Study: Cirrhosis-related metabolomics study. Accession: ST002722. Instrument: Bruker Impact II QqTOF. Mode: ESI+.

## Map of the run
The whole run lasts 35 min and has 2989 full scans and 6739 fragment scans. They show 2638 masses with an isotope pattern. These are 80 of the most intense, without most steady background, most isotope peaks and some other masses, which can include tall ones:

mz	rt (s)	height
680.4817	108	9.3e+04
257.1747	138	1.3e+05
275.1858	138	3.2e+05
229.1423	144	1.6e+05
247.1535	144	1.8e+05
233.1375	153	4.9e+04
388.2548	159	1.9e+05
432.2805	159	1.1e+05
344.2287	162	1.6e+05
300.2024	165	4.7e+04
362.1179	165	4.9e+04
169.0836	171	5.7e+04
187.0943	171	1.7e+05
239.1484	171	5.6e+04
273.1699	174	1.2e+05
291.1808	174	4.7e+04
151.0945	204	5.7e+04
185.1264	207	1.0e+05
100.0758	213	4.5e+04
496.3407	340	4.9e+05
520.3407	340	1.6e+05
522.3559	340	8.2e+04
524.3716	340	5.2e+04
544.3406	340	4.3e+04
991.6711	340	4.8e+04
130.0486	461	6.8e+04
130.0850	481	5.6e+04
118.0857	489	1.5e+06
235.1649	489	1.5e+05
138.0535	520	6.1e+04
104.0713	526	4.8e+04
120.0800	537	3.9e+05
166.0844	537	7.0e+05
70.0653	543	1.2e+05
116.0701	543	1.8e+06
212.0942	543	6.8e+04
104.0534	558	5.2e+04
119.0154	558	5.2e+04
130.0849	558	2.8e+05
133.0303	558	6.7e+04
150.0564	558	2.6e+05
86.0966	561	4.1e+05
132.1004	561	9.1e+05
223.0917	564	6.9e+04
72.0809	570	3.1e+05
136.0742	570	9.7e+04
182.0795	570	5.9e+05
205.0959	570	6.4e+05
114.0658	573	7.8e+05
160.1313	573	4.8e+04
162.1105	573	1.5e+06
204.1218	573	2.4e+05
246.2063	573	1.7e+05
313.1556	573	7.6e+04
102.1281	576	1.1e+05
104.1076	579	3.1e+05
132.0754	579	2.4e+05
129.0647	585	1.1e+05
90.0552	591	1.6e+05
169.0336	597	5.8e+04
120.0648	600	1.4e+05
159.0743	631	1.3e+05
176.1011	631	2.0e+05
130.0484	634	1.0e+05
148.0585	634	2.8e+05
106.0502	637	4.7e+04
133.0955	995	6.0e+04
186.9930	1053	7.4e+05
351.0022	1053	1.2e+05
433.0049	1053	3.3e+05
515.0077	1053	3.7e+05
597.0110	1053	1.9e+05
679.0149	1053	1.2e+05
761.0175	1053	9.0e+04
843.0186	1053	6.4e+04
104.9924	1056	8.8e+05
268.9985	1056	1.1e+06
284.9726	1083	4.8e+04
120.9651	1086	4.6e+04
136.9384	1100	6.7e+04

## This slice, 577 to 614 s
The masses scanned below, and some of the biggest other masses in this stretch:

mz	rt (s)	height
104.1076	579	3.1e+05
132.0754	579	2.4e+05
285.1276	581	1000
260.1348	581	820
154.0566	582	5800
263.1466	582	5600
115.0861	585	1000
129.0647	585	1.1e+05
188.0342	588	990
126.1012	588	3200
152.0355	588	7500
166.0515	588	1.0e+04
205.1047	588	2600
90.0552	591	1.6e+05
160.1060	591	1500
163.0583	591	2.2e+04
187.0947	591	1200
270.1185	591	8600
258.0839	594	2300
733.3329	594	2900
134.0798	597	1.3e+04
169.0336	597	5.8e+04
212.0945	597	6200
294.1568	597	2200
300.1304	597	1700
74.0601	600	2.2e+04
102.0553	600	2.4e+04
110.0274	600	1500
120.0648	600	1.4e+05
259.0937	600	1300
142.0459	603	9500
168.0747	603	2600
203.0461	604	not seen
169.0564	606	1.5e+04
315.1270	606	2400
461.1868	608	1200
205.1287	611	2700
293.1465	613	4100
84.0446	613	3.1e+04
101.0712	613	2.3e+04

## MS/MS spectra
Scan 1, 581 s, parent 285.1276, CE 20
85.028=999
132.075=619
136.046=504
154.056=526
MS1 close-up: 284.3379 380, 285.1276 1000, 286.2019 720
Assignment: Likely Creatine, CN(CC(=O)O)C(=N)N (C4H9N3O2, [2M+Na]+). Estimated probability 0.81. Class: Carboxylic acids and derivatives. Another ion of the same compound would help confirm this.
Peaks: 85.028 C4H5O2+

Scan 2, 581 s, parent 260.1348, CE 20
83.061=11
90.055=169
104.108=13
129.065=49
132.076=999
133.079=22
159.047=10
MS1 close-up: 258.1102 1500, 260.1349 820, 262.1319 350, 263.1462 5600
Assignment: Ion formula probably C9H18N5O4+. Another ion of the same compound would help confirm this. Estimated probability 0.87.
Peaks: 90.055 C3H8NO2+ (C6H10N4O2 lost) | 129.065 C5H9N2O2+ (C4H9N3O2 lost) | 132.076 C4H10N3O2+ (C5H8N2O2 lost)

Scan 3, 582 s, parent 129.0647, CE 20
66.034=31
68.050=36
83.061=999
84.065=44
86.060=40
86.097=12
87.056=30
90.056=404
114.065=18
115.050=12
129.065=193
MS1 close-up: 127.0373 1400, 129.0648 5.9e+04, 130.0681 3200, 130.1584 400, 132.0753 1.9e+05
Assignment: Ion C5H9N2O2+, likely [M+H]+ of C5H8N2O2; structure open. Estimated probability 0.84. Class: Carboxylic acids and derivatives.
Peaks: 83.061 C4H7N2+ (CH2O2 lost) | 86.060 C4H8NO+ (HNCO lost) | 90.056 C3H8NO2+ (C2HN lost) | 129.065 C5H9N2O2+ precursor
Structure candidates for C5H8N2O2 [M+H]+, most likely first: 2-Amino-4-cyanobutanoic acid, N#CCCC(N)C(=O)O 0.07 | 3-methyl-4,5-dihydro-1H-pyrazole-5-carboxylic acid, CC1=NNC(C(=O)O)C1 0.04 | 1,4,5,6-tetrahydropyridazine-6-carboxylic acid, O=C(O)C1CCC=NN1 0.04 | none of these 0.85

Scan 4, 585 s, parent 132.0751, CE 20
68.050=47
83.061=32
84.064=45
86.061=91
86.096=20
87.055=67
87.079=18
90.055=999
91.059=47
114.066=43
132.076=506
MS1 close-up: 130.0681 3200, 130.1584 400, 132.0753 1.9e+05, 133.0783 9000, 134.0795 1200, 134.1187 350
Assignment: Likely Creatine, CN(CC(=O)O)C(=N)N (C4H9N3O2, [M+H]+). Estimated probability 0.87. Class: Carboxylic acids and derivatives.
Peaks: 87.055 C3H7N2O+ (CH3NO lost) | 90.055 C3H8NO2+ (CH2N2 lost) | 114.066 C4H8N3O+ (H2O lost) | 132.076 C4H10N3O2+ precursor
Structure candidates for C4H9N3O2 [M+H]+, most likely first: Creatine, CN(CC(=O)O)C(=N)N 0.87 | none of these 0.13

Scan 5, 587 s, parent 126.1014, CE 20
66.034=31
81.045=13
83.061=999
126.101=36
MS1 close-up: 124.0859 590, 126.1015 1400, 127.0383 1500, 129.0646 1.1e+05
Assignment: Ion C6H12N3+, likely [M+H]+ of C6H11N3; structure open. Estimated probability 0.76.
Peaks: 83.061 C4H7N2+ (C2H5N lost) | 126.101 C6H12N3+ precursor

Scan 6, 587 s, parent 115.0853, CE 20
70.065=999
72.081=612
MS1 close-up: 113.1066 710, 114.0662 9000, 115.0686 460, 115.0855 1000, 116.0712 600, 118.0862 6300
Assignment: Ion C5H11N2O+, likely [M+H]+ of C5H10N2O; structure open. A better scan would help confirm this. Estimated probability 0.90.
Peaks: 70.065 C4H8N+ (CH3NO lost) | 72.081 C4H10N+ (HNCO lost)

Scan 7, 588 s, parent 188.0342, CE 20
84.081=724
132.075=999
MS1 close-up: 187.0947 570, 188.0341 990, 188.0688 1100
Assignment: The ion is C5H11NNaO3S+. Another ion of the same compound would help confirm this. Some main peaks are unassigned, so the spectrum may be mixed. The spectrum may be mixed.

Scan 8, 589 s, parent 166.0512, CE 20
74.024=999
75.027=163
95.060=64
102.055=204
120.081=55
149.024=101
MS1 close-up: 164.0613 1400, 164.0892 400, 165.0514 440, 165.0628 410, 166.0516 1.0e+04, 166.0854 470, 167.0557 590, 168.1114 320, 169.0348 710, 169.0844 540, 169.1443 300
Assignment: Likely Methionine sulfoxide, C[S+]([O-])CCC(N)C(=O)O (C5H11NO3S, [M+H]+). Estimated probability 0.84. Class: Carboxylic acids and derivatives.
Peaks: 74.024 C2H4NO2+ (C3H8OS lost) | 102.055 C4H8NO2+ (*CCC(N)C(=O)O)
Structure candidates for C5H11NO3S [M+H]+, most likely first: Methionine sulfoxide, C[S+]([O-])CCC(N)C(=O)O 0.84 | none of these 0.16

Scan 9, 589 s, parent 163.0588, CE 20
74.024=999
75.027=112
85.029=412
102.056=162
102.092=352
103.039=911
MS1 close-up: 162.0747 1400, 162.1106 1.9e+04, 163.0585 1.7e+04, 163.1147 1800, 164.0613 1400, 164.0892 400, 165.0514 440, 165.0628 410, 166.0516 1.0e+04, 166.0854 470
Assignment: The ion is C6H11O5+. Another ion of the same compound would help confirm this.

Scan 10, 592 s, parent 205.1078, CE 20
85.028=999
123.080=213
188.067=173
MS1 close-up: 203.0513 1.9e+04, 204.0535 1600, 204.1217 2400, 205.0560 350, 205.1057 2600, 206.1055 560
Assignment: Ion formula probably C9H17O5+. A better scan would help confirm this. Estimated probability 0.80.
Peaks: 85.028 C4H5O2+ (C5H12O3 lost) | 123.080 C8H11O+

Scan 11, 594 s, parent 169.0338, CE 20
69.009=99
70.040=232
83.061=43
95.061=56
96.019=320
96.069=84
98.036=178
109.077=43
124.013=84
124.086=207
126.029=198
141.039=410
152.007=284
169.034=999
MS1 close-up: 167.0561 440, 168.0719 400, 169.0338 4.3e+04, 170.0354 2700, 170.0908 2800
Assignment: Likely Uric acid, O=c1[nH]c(=O)c2[nH]c(O)nc2[nH]1 (C5H4N4O3, [M+H]+). Estimated probability 0.83. Class: Imidazopyrimidines.
Peaks: 69.009 C2HN2O+ (C3H4N2O2 lost) | 96.019 C3H2N3O+ (C2H3NO2 lost) | 98.036 C3H4N3O+ (C2HNO2 lost) | 124.013 C4H2N3O2+ (CH3NO lost) | 126.029 C4H4N3O2+ (HNCO lost) | 141.039 C4H5N4O2+ (CO lost) | 169.034 C5H5N4O3+ precursor
Structure candidates for C5H4N4O3 [M+H]+, most likely first: Uric acid, O=c1[nH]c(=O)c2[nH]c(O)nc2[nH]1 0.83 | 2,4-dihydro-1H-pyrazolo[4,3-d]pyrimidine-3,5,7-trione, O=c1[nH]c(=O)c2[nH][nH]c(=O)c2[nH]1 0.04 | none of these 0.13

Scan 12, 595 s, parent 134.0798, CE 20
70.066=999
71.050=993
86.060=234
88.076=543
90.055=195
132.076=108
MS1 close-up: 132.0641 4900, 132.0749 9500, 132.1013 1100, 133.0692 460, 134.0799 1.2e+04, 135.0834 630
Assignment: Likely NC(CCCO)C(=O)O (C5H11NO3, [M+H]+). Estimated probability 0.73. Class: Carboxylic acids and derivatives.
Peaks: 70.066 C4H8N+ (CH2O2 + H2O lost) | 71.050 C4H7O+ (CH5NO2 lost) | 86.060 C4H8NO+ (CH4O2 lost) | 88.076 C4H10NO+ (CH2O2 lost) | 90.055 C3H8NO2+ (C2H4O lost)
Structure candidates for C5H11NO3 [M+H]+, most likely first: NC(CCCO)C(=O)O 0.73 | none of these 0.27

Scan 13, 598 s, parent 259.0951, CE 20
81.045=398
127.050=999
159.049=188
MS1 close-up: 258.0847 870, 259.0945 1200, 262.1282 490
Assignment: Ion C10H15N2O6+, likely [M+H]+ of C10H14N2O6; structure open. Estimated probability 0.97.
Peaks: 81.045 C4H5N2+ (C6H10O6 lost) | 127.050 C5H7N2O2+ (C5H8O4 lost)
Structure candidates for C10H14N2O6 [M+H]+, most likely first: Imidazoleacetic acid riboside, O=C(O)Cc1cn(C2OC(CO)C(O)C2O)cn1 0.35 | O=C(O)Cc1cncn1C1OC(CO)C(O)C1O 0.05 | none of these 0.60

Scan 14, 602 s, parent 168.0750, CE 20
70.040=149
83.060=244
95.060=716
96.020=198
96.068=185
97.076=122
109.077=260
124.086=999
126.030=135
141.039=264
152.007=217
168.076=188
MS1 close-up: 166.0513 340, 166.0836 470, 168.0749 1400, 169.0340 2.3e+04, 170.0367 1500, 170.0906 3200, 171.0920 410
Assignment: Likely Spinacine, O=C(O)C1Cc2[nH]cnc2CN1 (C7H9N3O2, [M+H]+). Estimated probability 0.71.
Peaks: 83.060 C4H7N2+ (C3H3NO2 lost) | 95.060 C5H7N2+ (C2H3NO2 lost) | 96.020 C3H2N3O+ (C4H8O lost) | 97.076 C5H9N2+ (C2HNO2 lost) | 109.077 C6H9N2+ (CHNO2 lost) | 124.086 C6H10N3+ (CO2 lost) | 126.030 C4H4N3O2+ (C3H6 lost) | 168.076 C7H10N3O2+ precursor
Structure candidates for C7H9N3O2 [M+H]+, most likely first: Spinacine, O=C(O)C1Cc2[nH]cnc2CN1 0.71 | none of these 0.29

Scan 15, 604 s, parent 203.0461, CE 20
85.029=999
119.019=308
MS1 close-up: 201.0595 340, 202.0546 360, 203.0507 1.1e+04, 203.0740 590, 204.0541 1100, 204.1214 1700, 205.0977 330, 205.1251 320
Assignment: Ion C7H11N2O3S+, likely [M+H]+ of C7H10N2O3S; structure open. Estimated probability 0.72.
Peaks: 85.029 C4H5O2+ (C3H6N2OS lost)

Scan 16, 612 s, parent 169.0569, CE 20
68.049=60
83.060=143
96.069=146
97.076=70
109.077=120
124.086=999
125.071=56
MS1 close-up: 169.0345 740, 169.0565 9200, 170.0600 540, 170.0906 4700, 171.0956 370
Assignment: The ion is C5H10N2NaO3+. Another ion of the same compound would help confirm this. Some main peaks are unassigned, so the spectrum may be mixed.

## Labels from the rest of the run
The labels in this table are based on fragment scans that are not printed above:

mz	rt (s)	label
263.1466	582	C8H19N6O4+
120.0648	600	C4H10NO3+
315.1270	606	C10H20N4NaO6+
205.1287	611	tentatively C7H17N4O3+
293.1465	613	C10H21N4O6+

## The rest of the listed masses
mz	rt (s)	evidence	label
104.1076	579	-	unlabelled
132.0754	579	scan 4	likely Creatine, C4H9N3O2 [M+H]+
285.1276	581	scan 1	likely Creatine, C4H9N3O2 [2M+Na]+
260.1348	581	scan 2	tentatively C9H18N5O4+
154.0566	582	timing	probably [M+Na]+ of the molecule that gives 132.0754 (likely Creatine)
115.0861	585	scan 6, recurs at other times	probably C5H10N2O [M+H]+ (perhaps background, or a peak's tail)
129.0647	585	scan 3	probably C5H8N2O2 [M+H]+
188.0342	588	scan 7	probably C5H11NNaO3S+ (the spectrum may be mixed)
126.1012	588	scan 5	probably C6H11N3 [M+H]+
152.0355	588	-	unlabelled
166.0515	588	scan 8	likely Methionine sulfoxide, C5H11NO3S [M+H]+
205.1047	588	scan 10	tentatively C9H17O5+
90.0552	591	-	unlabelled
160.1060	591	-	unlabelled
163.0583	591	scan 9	probably C6H11O5+
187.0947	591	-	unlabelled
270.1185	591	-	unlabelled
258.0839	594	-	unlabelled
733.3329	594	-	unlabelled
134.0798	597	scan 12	likely NC(CCCO)C(=O)O, C5H11NO3 [M+H]+
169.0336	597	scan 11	likely Uric acid, C5H4N4O3 [M+H]+
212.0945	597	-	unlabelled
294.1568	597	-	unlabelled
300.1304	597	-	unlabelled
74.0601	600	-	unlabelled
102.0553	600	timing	probably [M+H-H2O]+ of the molecule that gives 120.0648 (C4H9NO3)
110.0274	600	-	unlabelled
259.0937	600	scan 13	probably C10H14N2O6 [M+H]+
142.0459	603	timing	probably [M+Na]+ of the molecule that gives 120.0648 (C4H9NO3)
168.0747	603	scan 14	likely Spinacine, C7H9N3O2 [M+H]+
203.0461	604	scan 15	probably C7H10N2O3S [M+H]+ (not in the survey scan, so doubtful)
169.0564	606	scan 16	probably C5H10N2NaO3+ (the spectrum may be mixed)
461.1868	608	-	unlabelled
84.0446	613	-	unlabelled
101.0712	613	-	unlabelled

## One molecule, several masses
- At 579 s, 2 masses probably come from one molecule, likely Creatine (C4H9N3O2): 132.0754 [M+H]+ and 154.0566 [M+Na]+.
- At 600 s, 3 masses probably come from one molecule, C4H9NO3: 120.0648 [M+H]+, 142.0459 [M+Na]+ and 102.0553 [M+H-H2O]+.